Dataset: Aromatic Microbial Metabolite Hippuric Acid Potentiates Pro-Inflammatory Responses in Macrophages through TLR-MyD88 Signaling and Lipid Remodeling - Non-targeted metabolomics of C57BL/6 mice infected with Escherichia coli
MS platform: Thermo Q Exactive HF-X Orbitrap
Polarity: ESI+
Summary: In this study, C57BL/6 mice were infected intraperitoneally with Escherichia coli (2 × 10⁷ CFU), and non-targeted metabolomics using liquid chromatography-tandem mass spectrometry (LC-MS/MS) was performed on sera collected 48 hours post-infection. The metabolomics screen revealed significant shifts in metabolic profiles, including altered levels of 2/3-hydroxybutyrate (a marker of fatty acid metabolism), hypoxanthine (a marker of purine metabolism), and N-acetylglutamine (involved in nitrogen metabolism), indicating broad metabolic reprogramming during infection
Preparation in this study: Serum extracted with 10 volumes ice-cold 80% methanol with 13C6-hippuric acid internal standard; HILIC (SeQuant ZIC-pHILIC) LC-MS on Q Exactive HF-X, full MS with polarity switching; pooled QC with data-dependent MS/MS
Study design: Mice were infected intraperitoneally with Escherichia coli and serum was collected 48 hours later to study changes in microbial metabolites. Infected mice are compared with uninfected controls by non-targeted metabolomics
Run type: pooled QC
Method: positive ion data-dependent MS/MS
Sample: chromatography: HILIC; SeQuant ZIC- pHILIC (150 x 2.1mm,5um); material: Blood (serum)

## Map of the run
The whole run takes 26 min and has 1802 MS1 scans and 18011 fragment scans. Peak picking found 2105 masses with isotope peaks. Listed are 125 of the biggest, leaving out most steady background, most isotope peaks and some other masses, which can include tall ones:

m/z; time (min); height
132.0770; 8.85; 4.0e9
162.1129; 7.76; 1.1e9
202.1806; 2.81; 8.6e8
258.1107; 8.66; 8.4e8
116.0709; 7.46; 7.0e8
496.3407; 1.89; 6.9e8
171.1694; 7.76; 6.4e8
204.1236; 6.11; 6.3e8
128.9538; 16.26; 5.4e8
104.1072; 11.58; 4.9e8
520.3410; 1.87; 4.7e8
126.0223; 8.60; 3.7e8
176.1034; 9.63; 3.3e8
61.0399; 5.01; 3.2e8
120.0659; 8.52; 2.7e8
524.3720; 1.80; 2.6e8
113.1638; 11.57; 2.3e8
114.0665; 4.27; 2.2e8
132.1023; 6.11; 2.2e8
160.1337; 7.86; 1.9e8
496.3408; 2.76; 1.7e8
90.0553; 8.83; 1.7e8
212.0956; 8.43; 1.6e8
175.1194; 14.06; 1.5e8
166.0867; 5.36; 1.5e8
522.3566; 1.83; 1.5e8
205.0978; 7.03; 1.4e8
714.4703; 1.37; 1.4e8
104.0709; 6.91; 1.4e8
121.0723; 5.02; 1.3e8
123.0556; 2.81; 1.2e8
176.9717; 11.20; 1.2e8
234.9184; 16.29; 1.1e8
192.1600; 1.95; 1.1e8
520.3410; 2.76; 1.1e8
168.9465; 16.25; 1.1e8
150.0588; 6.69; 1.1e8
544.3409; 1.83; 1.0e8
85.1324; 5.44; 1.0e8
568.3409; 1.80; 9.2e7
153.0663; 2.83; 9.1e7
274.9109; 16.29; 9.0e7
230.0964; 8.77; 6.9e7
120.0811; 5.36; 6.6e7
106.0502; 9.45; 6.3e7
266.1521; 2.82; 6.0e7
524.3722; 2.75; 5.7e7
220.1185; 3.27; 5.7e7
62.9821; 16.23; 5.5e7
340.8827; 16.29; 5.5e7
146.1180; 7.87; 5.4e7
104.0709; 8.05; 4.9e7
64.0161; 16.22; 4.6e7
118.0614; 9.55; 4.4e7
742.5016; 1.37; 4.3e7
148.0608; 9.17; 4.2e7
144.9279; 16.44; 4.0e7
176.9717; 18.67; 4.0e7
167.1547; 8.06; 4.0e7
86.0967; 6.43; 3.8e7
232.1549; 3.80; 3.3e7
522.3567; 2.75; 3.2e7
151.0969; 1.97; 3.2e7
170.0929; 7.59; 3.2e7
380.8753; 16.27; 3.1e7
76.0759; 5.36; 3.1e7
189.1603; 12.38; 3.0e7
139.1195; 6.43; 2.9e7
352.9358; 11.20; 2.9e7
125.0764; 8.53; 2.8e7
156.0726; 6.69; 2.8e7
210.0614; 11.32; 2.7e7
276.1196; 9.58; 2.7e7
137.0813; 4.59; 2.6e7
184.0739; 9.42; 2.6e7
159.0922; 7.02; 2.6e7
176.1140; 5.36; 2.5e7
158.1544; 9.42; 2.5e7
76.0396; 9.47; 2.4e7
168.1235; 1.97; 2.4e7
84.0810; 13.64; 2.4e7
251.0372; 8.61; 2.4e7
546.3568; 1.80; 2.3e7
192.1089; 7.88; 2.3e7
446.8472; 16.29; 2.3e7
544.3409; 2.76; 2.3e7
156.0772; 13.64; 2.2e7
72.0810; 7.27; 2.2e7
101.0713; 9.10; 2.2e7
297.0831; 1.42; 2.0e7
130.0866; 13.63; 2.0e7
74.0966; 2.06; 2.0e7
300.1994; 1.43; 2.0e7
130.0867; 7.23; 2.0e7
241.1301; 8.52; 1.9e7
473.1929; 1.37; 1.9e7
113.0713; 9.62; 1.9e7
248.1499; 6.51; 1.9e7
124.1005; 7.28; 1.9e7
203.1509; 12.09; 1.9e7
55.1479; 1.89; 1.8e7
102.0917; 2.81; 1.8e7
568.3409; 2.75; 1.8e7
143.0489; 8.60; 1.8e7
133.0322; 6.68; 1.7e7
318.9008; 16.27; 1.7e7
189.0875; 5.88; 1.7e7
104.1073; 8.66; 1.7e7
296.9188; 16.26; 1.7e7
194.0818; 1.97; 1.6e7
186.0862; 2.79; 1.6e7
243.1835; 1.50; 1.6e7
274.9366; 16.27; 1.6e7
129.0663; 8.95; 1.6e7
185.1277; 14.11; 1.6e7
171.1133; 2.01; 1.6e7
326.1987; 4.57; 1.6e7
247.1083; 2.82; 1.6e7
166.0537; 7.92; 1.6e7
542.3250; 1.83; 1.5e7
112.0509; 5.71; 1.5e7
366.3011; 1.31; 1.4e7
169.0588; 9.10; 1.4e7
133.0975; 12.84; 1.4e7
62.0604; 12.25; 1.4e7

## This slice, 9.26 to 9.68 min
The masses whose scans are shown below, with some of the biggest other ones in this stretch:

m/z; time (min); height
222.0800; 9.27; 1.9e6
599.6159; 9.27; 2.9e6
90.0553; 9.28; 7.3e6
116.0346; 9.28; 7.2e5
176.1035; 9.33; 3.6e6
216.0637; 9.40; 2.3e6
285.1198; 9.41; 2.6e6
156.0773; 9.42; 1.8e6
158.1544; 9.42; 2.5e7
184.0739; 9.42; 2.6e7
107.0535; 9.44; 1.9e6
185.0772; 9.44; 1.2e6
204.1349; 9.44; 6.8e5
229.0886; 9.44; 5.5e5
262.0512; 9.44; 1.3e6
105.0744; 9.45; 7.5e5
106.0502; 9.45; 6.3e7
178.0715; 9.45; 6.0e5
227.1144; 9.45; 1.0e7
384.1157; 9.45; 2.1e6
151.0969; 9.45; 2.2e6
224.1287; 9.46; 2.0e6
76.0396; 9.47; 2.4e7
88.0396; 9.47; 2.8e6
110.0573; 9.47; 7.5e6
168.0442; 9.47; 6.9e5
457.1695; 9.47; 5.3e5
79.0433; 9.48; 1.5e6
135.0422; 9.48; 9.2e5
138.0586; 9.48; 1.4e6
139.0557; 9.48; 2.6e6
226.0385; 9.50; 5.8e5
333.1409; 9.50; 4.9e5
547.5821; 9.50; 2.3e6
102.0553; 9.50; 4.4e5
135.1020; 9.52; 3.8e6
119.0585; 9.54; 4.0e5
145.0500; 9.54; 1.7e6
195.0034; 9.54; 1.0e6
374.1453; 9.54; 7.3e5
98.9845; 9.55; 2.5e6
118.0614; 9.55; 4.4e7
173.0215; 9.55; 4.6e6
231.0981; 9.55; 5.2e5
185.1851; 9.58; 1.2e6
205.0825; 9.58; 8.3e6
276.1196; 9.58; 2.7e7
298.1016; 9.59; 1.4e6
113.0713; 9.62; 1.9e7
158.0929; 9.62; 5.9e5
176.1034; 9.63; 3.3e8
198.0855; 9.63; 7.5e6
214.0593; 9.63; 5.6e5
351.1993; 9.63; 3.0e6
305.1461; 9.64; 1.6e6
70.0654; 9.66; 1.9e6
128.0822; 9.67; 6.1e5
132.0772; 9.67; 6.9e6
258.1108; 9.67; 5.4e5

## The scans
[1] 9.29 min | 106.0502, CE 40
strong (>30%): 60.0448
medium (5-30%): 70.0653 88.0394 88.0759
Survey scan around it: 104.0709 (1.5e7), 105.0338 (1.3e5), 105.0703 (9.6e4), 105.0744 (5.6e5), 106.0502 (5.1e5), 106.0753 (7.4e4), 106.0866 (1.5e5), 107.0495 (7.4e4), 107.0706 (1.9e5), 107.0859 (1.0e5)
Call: Tentatively SERINE, NC(CO)C(=O)O (C3H7NO3, [M+H]+). (p = 0.53).
Peak formulas, by exact mass:
  60.0448 = C2H6NO+ (loss of CH2O2)
  88.0394 = C3H6NO2+ (loss of H2O)
Ranked candidates for C3H7NO3 [M+H]+:
  SERINE, NC(CO)C(=O)O, p=53%
  something else, p=47%

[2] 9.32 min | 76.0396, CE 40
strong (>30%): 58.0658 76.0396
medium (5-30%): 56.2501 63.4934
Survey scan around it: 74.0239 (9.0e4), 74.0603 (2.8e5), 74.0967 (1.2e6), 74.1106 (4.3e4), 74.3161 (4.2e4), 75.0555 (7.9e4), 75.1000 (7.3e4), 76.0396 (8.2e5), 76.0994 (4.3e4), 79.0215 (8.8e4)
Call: Composition C2H6NO2+; not identified further. This scan alone may not settle the call.

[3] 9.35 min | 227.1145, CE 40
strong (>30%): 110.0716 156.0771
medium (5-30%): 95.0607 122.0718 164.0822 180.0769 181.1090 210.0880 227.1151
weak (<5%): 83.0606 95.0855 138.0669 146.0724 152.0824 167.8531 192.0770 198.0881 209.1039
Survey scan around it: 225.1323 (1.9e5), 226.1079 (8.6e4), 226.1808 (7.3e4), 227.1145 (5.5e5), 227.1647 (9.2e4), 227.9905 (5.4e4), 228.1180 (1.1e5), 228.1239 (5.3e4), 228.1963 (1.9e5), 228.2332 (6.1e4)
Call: C9H14N4O3, seen as [M+H]+. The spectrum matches Carnosine, NCCC(=O)NC(Cc1cnc[nH]1)C(=O)O (MSI level 2). Stereochemistry is not determined.
Peak formulas, by exact mass:
  83.0606 = C4H7N2+ (piece *Cc1cnc[nH]1)
  95.0607 = C5H7N2+ (loss of C4H8N2O3)
  110.0716 = C5H8N3+ histidine immonium
  122.0718 = C6H8N3+ (loss of C3H7NO3)
  138.0669 = C6H8N3O+ (loss of C3H7NO2)
  146.0724 = C8H8N3+
  152.0824 = C7H10N3O+ (loss of C2H5NO2)
  156.0771 = C6H10N3O2+ (piece *NC(Cc1cnc[nH]1)C(=O)O)
  164.0822 = C8H10N3O+ (loss of CH5NO2)
  180.0769 = C8H10N3O2+ (loss of CH5NO)
  181.1090 = C8H13N4O+ (loss of CH2O2)
  192.0770 = C9H10N3O2+ (loss of H2O + NH3)
  198.0881 = C8H12N3O3+ (loss of CH3N)
  209.1039 = C9H13N4O2+ (loss of H2O)
  210.0880 = C9H12N3O3+ (loss of NH3)
  227.1151 = precursor

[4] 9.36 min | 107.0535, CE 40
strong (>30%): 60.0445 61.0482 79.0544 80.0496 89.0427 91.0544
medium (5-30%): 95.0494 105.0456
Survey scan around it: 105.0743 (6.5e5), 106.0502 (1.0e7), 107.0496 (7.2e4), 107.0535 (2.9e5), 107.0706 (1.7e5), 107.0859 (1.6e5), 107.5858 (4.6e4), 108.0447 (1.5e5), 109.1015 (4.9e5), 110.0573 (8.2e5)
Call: Composition C3H8NO3+; not identified further. What was isolated is the M+1 isotope of that ion. The spectrum may be mixed.

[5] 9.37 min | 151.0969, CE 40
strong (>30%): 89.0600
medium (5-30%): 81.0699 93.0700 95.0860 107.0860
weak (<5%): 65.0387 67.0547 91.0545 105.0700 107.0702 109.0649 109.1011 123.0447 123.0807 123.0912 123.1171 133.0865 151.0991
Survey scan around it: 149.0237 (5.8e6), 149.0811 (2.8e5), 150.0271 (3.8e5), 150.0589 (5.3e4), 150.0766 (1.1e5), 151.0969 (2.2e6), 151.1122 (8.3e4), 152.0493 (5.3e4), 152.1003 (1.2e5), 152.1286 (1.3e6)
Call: Tentatively Triethylene glycol, OCCOCCOCCO or a related isomer (C6H14O4, [M+H]+). (p = 0.52).
Peak formulas, by exact mass:
  89.0600 = C4H9O2+ (loss of C2H6O2)
  107.0702 = C4H11O3+ (loss of C2H4O)
Ranked candidates for C6H14O4 [M+H]+:
  Triethylene glycol, OCCOCCOCCO, p=46%
  something else, p=54%

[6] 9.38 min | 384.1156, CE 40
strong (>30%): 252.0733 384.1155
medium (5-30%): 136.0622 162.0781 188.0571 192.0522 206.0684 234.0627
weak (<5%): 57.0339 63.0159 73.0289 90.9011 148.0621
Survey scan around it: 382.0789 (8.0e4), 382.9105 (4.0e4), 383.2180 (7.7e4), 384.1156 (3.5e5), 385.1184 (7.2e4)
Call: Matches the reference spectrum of S-N6-succinyladenosine. Formula C14H17N5O8, ion [M+H]+, structure O=C(O)CC(Nc1ncnc2c1ncn2C1OC(CO)C(O)C1O)C(=O)O.
Peak formulas, by exact mass:
  57.0339 = C3H5O+
  73.0289 = C3H5O2+
  136.0622 = C5H6N5+ protonated adenine
  148.0621 = C6H6N5+
  162.0781 = C7H8N5+
  188.0571 = C8H6N5O+ (loss of C6H12O7)
  192.0522 = C7H6N5O2+ (loss of C7H12O6)
  206.0684 = C8H8N5O2+ (loss of C6H10O6)
  234.0627 = C9H8N5O3+ (loss of C5H10O5)
  252.0733 = C9H10N5O4+ (piece *n1cnc2c(NC(CC(=O)O)C(=O)O)ncnc21)
  384.1155 = precursor

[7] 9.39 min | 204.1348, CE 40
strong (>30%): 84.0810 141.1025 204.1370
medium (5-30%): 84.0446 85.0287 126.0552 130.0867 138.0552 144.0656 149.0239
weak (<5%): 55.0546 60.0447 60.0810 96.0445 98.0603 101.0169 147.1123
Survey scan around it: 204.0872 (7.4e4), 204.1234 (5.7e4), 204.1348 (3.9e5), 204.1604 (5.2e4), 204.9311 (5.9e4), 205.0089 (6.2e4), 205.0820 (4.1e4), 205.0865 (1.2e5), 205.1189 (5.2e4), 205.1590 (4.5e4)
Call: Likely formula C8H17N3O3 ([M+H]+, ion C8H18N3O3+). (p = 0.96).
Peak formulas, by exact mass:
  84.0446 = C4H6NO+ (loss of C4H12N2O2)
  84.0810 = C5H10N+ (loss of C3H8N2O3)
  85.0287 = C4H5O2+ (loss of C4H13N3O)
  126.0552 = C6H8NO2+
  130.0867 = C6H12NO2+ (loss of C2H6N2O)
  141.1025 = C7H13N2O+ (loss of CH5NO2)
  144.0656 = C6H10NO3+ (loss of C2H8N2)
  204.1370 = precursor
Ranked candidates for C8H17N3O3 [M+H]+:
  N(6)-glycyl-lysine, NCC(=O)NCCCCC(N)C(=O)O, p=51%
  something else, p=49%

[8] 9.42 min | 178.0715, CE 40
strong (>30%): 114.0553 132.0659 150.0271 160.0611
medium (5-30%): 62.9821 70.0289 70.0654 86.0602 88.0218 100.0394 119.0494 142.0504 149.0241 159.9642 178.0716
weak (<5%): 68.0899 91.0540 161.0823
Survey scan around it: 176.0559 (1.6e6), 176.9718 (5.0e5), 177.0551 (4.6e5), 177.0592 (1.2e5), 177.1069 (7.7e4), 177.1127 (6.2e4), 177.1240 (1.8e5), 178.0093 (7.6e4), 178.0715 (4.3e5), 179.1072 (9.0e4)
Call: Likely formula C6H11NO5 ([M+H]+, ion C6H12NO5+). (p = 0.96).
Peak formulas, by exact mass:
  70.0289 = C3H4NO+ (loss of C3H8O4)
  70.0654 = C4H8N+ (loss of C2H4O5)
  86.0602 = C4H8NO+ (loss of C2H4O4)
  100.0394 = C4H6NO2+ (loss of C2H6O3)
  114.0553 = C5H8NO2+ (loss of CH2O2 + H2O)
  132.0659 = C5H10NO3+ (loss of CH2O2)
  142.0504 = C6H8NO3+ (loss of 2 H2O)
  160.0611 = C6H10NO4+ (loss of H2O)
  178.0716 = precursor

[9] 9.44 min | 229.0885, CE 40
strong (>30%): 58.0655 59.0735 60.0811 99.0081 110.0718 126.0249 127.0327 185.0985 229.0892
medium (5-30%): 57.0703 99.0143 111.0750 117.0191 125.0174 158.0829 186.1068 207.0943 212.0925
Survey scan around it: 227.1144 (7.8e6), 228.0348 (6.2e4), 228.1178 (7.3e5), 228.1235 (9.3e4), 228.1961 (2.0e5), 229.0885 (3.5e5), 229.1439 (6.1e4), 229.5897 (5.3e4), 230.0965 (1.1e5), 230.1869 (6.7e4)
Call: Neutral losses: CO2 to 185.0985. By mass alone: 110.0718 C5H8N3+, 99.0081 C4H3O3+, 57.0703 C4H9+. Possible markers: 110.0718 (histidine immonium).

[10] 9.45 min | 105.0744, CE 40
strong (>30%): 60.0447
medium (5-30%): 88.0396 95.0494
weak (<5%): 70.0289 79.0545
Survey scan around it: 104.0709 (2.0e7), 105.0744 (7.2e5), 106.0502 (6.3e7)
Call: Likely formula C4H9NO2 ([M+H]+, ion C4H10NO2+). What was isolated is the M+1 isotope of that ion. (p = 0.76)

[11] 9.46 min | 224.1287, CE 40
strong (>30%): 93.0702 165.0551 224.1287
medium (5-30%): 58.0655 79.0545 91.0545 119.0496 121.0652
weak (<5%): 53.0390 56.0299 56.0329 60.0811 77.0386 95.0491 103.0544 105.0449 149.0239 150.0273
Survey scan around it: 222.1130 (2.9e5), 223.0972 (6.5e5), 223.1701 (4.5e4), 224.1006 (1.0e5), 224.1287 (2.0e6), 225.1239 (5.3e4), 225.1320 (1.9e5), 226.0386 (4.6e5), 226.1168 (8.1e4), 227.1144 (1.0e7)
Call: Composition C12H18NO3+; not identified further. (p = 1.00).
Peak formulas, by exact mass:
  58.0655 = C3H8N+ (loss of C9H10O3)
  60.0811 = C3H10N+ (loss of C9H8O3)
  77.0386 = C6H5+ (loss of C6H13NO3)
  79.0545 = C6H7+ (loss of C6H11NO3)
  91.0545 = C7H7+ (loss of C5H11NO3)
  93.0702 = C7H9+ (loss of C5H9NO3)
  95.0491 = C6H7O+ (loss of C6H11NO2)
  103.0544 = C8H7+ (loss of C4H11NO3)
  119.0496 = C8H7O+ (loss of C4H11NO2)
  121.0652 = C8H9O+ (loss of C4H9NO2)
  165.0551 = C9H9O3+ (loss of C3H9N)
  224.1287 = precursor
Ranked candidates for C12H18NO3 [M]+:
  tyrosine betaine, C[N+](C)(C)C(Cc1ccc(O)cc1)C(=O)O, p=10%
  C[N+](C)(C)CC(OC(=O)O)c1ccccc1 (in silico), p=5%
  something else, p=85%

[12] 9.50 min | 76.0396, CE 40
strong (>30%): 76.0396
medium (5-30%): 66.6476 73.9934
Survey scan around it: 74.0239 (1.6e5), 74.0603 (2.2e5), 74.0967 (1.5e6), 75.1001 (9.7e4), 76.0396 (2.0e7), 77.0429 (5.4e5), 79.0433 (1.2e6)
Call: Composition C2H6NO2+; not identified further. This scan alone may not settle the call.

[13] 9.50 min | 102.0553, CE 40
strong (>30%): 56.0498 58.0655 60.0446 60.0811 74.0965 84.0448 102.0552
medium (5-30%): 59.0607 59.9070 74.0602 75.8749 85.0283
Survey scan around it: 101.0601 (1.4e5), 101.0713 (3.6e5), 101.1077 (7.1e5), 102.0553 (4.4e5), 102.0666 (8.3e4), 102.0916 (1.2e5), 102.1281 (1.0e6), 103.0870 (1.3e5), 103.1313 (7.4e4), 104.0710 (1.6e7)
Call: Composition C4H8NO2+; not identified further. (p = 1.00) The spectrum may be mixed.
Peak formulas, by exact mass:
  56.0498 = C3H6N+ (loss of CH2O2)
  58.0655 = C3H8N+ (loss of CO2)
  60.0446 = C2H6NO+ (loss of C2H2O)
  74.0602 = C3H8NO+ (loss of CO)
  84.0448 = C4H6NO+ (loss of H2O)
  85.0283 = C4H5O2+ (loss of NH3)
  102.0552 = precursor

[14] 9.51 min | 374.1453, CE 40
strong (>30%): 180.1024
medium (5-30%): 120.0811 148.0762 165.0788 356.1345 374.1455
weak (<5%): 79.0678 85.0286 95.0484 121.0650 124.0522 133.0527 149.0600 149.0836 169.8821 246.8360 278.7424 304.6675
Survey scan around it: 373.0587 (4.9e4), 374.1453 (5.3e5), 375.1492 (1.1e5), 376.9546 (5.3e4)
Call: Likely formula C16H23NO9 ([M+H]+, ion C16H24NO9+). (p = 0.99).
Peak formulas, by exact mass:
  120.0811 = C8H10N+
  148.0762 = C9H10NO+
  149.0600 = C9H9O2+
  165.0788 = C9H11NO2+•
  180.1024 = C10H14NO2+ (loss of C6H10O7)
  356.1345 = C16H22NO8+ (loss of H2O)
  374.1455 = precursor
Ranked candidates for C16H23NO9 [M+H]+:
  CNCC(O)c1ccc(OC2OC(C(=O)O)C(O)C(O)C2O)c(OC)c1, p=44%
  something else, p=56%

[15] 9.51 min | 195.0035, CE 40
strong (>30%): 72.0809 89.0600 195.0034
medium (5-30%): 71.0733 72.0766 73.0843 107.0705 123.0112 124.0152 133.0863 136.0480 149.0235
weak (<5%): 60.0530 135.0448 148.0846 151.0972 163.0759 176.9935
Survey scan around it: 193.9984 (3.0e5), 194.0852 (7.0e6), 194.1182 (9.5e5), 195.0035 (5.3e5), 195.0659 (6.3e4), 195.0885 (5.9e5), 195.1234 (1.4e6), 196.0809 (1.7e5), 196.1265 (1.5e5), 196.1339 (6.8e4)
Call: Composition C3H9NaO6P+; not identified further. This ion alone may not settle the call. Some main peaks are unassigned, so the spectrum may be mixed. The spectrum may be mixed.

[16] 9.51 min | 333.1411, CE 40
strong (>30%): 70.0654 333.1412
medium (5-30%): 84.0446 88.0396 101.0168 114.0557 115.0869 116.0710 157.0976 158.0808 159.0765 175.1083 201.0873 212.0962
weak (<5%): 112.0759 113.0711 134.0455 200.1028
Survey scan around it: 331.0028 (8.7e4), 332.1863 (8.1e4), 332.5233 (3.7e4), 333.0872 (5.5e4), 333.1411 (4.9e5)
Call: Likely formula C12H20N4O7 ([M+H]+, ion C12H21N4O7+). (p = 0.94).
Peak formulas, by exact mass:
  70.0654 = C4H8N+
  84.0446 = C4H6NO+
  88.0396 = C3H6NO2+
  112.0759 = C6H10NO+
  113.0711 = C5H9N2O+
  114.0557 = C5H8NO2+
  115.0869 = C5H11N2O+
  116.0710 = C5H10NO2+
  134.0455 = C4H8NO4+ (loss of C8H13N3O3)
  157.0976 = C7H13N2O2+ (loss of C5H8N2O5)
  158.0808 = C7H12NO3+ (loss of C5H9N3O4)
  159.0765 = C6H11N2O3+ (loss of C6H10N2O4)
  175.1083 = C7H15N2O3+ (loss of C5H6N2O4)
  200.1028 = C8H14N3O3+ (loss of C4H7NO4)
  201.0873 = C8H13N2O4+ (loss of C4H8N2O3)
  333.1412 = precursor
Ranked candidates for C12H20N4O7 [M+H]+:
  CC(=O)NC(CCCNC(=N)NC(CC(=O)O)C(=O)O)C(=O)O (in silico), p=22%
  something else, p=78%

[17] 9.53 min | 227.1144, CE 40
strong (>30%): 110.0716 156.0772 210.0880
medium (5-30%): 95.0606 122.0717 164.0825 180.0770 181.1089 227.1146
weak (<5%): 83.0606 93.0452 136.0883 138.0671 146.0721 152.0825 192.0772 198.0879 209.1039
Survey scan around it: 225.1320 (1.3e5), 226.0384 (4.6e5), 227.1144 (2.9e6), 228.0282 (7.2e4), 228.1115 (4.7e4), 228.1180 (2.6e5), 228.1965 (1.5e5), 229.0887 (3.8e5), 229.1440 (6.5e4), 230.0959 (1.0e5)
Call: Level 2: Carnosine | C9H14N4O3 | [M+H]+ | NCCC(=O)NC(Cc1cnc[nH]1)C(=O)O No standard was run, so an isomer is possible.
Peak formulas, by exact mass:
  83.0606 = C4H7N2+ (piece *Cc1cnc[nH]1)
  93.0452 = C5H5N2+ (loss of C4H10N2O3)
  95.0606 = C5H7N2+ (loss of C4H8N2O3)
  110.0716 = C5H8N3+ histidine immonium
  122.0717 = C6H8N3+ (loss of C3H7NO3)
  138.0671 = C6H8N3O+ (loss of C3H7NO2)
  146.0721 = C8H8N3+
  152.0825 = C7H10N3O+ (loss of C2H5NO2)
  156.0772 = C6H10N3O2+ (piece *NC(Cc1cnc[nH]1)C(=O)O)
  164.0825 = C8H10N3O+ (loss of CH5NO2)
  180.0770 = C8H10N3O2+ (loss of CH5NO)
  181.1089 = C8H13N4O+ (loss of CH2O2)
  192.0772 = C9H10N3O2+ (loss of H2O + NH3)
  198.0879 = C8H12N3O3+ (loss of CH3N)
  209.1039 = C9H13N4O2+ (loss of H2O)
  210.0880 = C9H12N3O3+ (loss of NH3)
  227.1146 = precursor

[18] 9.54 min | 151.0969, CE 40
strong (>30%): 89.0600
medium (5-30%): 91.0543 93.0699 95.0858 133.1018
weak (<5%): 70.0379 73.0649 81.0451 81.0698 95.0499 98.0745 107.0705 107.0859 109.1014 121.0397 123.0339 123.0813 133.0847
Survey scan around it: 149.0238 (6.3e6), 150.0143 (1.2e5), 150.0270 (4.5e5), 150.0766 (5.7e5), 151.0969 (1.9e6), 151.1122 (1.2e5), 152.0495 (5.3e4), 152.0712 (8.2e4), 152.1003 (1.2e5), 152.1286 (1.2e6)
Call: Likely formula C6H14O4 ([M+H]+, ion C6H15O4+). (p = 0.98). Class: Organooxygen compounds.
Peak formulas, by exact mass:
  89.0600 = C4H9O2+ (loss of C2H6O2)
Ranked candidates for C6H14O4 [M+H]+:
  Triethylene glycol, OCCOCCOCCO, p=51%
  something else, p=49%

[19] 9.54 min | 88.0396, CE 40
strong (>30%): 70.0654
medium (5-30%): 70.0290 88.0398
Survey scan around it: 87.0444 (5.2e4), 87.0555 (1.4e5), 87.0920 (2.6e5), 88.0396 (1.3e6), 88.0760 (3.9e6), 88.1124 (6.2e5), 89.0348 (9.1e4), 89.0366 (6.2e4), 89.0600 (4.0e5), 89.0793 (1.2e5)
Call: Tentative composition C3H6NO2+. The spectrum may be mixed.

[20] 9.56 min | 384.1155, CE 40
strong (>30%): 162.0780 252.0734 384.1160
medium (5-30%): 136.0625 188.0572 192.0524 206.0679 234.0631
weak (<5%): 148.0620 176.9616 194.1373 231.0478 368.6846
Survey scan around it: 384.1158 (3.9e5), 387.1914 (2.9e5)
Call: [M+H]+ of S-N6-succinyladenosine (C14H17N5O8); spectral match. O=C(O)CC(Nc1ncnc2c1ncn2C1OC(CO)C(O)C1O)C(=O)O No standard was run, so an isomer is possible.
Peak formulas, by exact mass:
  136.0625 = C5H6N5+ protonated adenine
  148.0620 = C6H6N5+
  162.0780 = C7H8N5+
  188.0572 = C8H6N5O+ (loss of C6H12O7)
  192.0524 = C7H6N5O2+ (loss of C7H12O6)
  206.0679 = C8H8N5O2+ (loss of C6H10O6)
  234.0631 = C9H8N5O3+ (loss of C5H10O5)
  252.0734 = C9H10N5O4+ (piece *n1cnc2c(NC(CC(=O)O)C(=O)O)ncnc21)
  384.1160 = precursor

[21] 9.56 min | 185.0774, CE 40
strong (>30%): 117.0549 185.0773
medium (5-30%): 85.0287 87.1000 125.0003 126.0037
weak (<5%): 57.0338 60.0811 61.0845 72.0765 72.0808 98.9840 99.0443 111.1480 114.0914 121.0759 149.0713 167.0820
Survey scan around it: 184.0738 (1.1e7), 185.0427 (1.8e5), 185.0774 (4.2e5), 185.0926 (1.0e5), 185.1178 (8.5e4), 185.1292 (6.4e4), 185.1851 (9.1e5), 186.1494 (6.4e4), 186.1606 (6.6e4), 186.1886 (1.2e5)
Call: Composition C5H15NO4P+; not identified further. What was isolated is the M+1 isotope of that ion. The spectrum may be mixed.

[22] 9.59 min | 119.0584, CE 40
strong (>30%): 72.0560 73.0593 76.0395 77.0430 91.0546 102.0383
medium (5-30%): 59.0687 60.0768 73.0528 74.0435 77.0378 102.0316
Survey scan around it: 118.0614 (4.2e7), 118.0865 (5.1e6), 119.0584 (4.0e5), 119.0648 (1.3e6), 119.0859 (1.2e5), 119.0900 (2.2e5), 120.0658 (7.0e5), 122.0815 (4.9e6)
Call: By mass alone: 76.0395 C2H6NO2+, 72.0560 C2H6N3+. The spectrum may be mixed.

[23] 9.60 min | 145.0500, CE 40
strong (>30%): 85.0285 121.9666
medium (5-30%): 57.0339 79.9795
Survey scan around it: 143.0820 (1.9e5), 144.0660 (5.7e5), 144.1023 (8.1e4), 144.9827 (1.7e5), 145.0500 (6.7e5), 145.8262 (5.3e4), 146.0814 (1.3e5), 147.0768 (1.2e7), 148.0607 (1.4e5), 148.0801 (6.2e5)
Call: Composition C6H9O4+; not identified further. (p = 0.99).
Peak formulas, by exact mass:
  57.0339 = C3H5O+ (loss of C3H4O3)
  85.0285 = C4H5O2+ (loss of C2H4O2)

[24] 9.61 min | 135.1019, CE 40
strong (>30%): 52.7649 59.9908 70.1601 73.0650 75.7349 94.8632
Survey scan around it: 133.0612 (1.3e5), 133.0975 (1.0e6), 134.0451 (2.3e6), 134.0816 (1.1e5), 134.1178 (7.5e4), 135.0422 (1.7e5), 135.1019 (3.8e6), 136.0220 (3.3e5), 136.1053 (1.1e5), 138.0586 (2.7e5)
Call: Likely formula C6H14O3 ([M+H]+, ion C6H15O3+). Some main peaks are unassigned, so the spectrum may be mixed.

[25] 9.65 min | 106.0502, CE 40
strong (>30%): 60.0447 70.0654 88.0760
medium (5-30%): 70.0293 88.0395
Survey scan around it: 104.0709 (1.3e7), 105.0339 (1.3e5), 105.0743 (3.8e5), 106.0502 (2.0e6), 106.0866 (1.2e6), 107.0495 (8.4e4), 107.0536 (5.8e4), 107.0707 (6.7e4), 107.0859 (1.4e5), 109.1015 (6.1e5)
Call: Likely SERINE, NC(CO)C(=O)O (C3H7NO3, [M+H]+).

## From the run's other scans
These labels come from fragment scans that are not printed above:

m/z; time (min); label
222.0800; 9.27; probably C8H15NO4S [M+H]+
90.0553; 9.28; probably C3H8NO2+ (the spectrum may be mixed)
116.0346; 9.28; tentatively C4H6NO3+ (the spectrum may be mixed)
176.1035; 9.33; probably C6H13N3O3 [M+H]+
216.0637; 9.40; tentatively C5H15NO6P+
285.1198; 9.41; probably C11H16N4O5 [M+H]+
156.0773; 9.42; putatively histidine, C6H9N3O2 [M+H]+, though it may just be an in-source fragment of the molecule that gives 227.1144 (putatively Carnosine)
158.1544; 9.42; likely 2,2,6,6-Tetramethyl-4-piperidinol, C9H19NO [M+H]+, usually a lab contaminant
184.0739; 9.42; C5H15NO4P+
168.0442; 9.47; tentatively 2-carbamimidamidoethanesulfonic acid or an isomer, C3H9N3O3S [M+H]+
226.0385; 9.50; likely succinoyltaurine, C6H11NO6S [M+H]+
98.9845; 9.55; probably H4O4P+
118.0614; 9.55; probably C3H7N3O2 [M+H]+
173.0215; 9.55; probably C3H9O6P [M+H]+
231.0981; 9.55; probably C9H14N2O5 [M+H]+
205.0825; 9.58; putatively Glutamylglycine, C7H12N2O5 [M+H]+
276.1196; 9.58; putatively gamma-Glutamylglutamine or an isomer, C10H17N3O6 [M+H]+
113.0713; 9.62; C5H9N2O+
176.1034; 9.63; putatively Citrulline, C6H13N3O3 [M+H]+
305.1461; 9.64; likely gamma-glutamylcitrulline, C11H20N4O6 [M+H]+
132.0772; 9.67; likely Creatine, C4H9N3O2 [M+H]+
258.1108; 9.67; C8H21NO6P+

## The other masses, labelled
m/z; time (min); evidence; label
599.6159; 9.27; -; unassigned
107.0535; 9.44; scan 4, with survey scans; probably an isotope peak of 106.0502
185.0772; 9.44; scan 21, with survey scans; probably an isotope peak of 184.0739
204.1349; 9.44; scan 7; probably C8H17N3O3 [M+H]+
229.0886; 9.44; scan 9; unassigned
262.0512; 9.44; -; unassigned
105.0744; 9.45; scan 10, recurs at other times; perhaps an isotope peak of C4H10NO2+ (perhaps background, or a peak's tail)
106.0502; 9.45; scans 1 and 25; likely SERINE, C3H7NO3 [M+H]+
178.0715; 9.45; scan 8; probably C6H11NO5 [M+H]+
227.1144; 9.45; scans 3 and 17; putatively Carnosine, C9H14N4O3 [M+H]+
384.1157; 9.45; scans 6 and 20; putatively S-N6-succinyladenosine, C14H17N5O8 [M+H]+
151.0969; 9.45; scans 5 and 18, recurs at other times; tentatively Triethylene glycol or an isomer, C6H14O4 [M+H]+, usually a lab contaminant (perhaps background, or a peak's tail)
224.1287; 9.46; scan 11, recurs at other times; C12H18NO3+ (perhaps background, or a peak's tail)
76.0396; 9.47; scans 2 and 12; probably C2H6NO2+
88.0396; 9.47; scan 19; tentatively C3H6NO2+ (the spectrum may be mixed)
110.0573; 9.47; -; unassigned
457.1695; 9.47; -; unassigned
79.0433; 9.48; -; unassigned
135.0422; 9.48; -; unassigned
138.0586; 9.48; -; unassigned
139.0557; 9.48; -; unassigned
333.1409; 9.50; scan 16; probably C12H20N4O7 [M+H]+
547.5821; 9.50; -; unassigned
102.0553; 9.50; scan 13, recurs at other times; C4H8NO2+ (the spectrum may be mixed) (perhaps background, or a peak's tail)
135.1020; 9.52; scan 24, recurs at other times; probably C6H14O3 [M+H]+ (the spectrum may be mixed) (perhaps background, or a peak's tail)
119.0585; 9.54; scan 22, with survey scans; probably an isotope peak of 118.0614
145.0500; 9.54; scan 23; C6H9O4+
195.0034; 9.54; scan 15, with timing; probably [M+Na]+ of the molecule that gives 173.0215 (C3H9O6P)
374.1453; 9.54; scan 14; probably C16H23NO9 [M+H]+
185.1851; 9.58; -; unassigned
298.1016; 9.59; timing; probably [M+Na]+ of the molecule that gives 276.1196 (putatively gamma-Glutamylglutamine or an isomer)
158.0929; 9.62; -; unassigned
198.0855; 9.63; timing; probably [M+Na]+ of the molecule that gives 176.1034 (putatively Citrulline)
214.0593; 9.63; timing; probably [M+K]+ of the molecule that gives 176.1034 (putatively Citrulline)
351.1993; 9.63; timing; probably [2M+H]+ of the molecule that gives 176.1034 (putatively Citrulline)
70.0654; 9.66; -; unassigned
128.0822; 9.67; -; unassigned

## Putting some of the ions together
- At 9.55 min, 2 masses probably come from one molecule, C3H9O6P: 173.0215 [M+H]+ and 195.0034 [M+Na]+.
- At 9.58 min, 2 masses probably come from one molecule, putatively gamma-Glutamylglutamine or an isomer (C10H17N3O6): 276.1196 [M+H]+ and 298.1016 [M+Na]+.
- At 9.63 min, 4 masses probably come from one molecule, putatively Citrulline (C6H13N3O3): 176.1034 [M+H]+, 198.0855 [M+Na]+, 214.0593 [M+K]+ and 351.1993 [2M+H]+.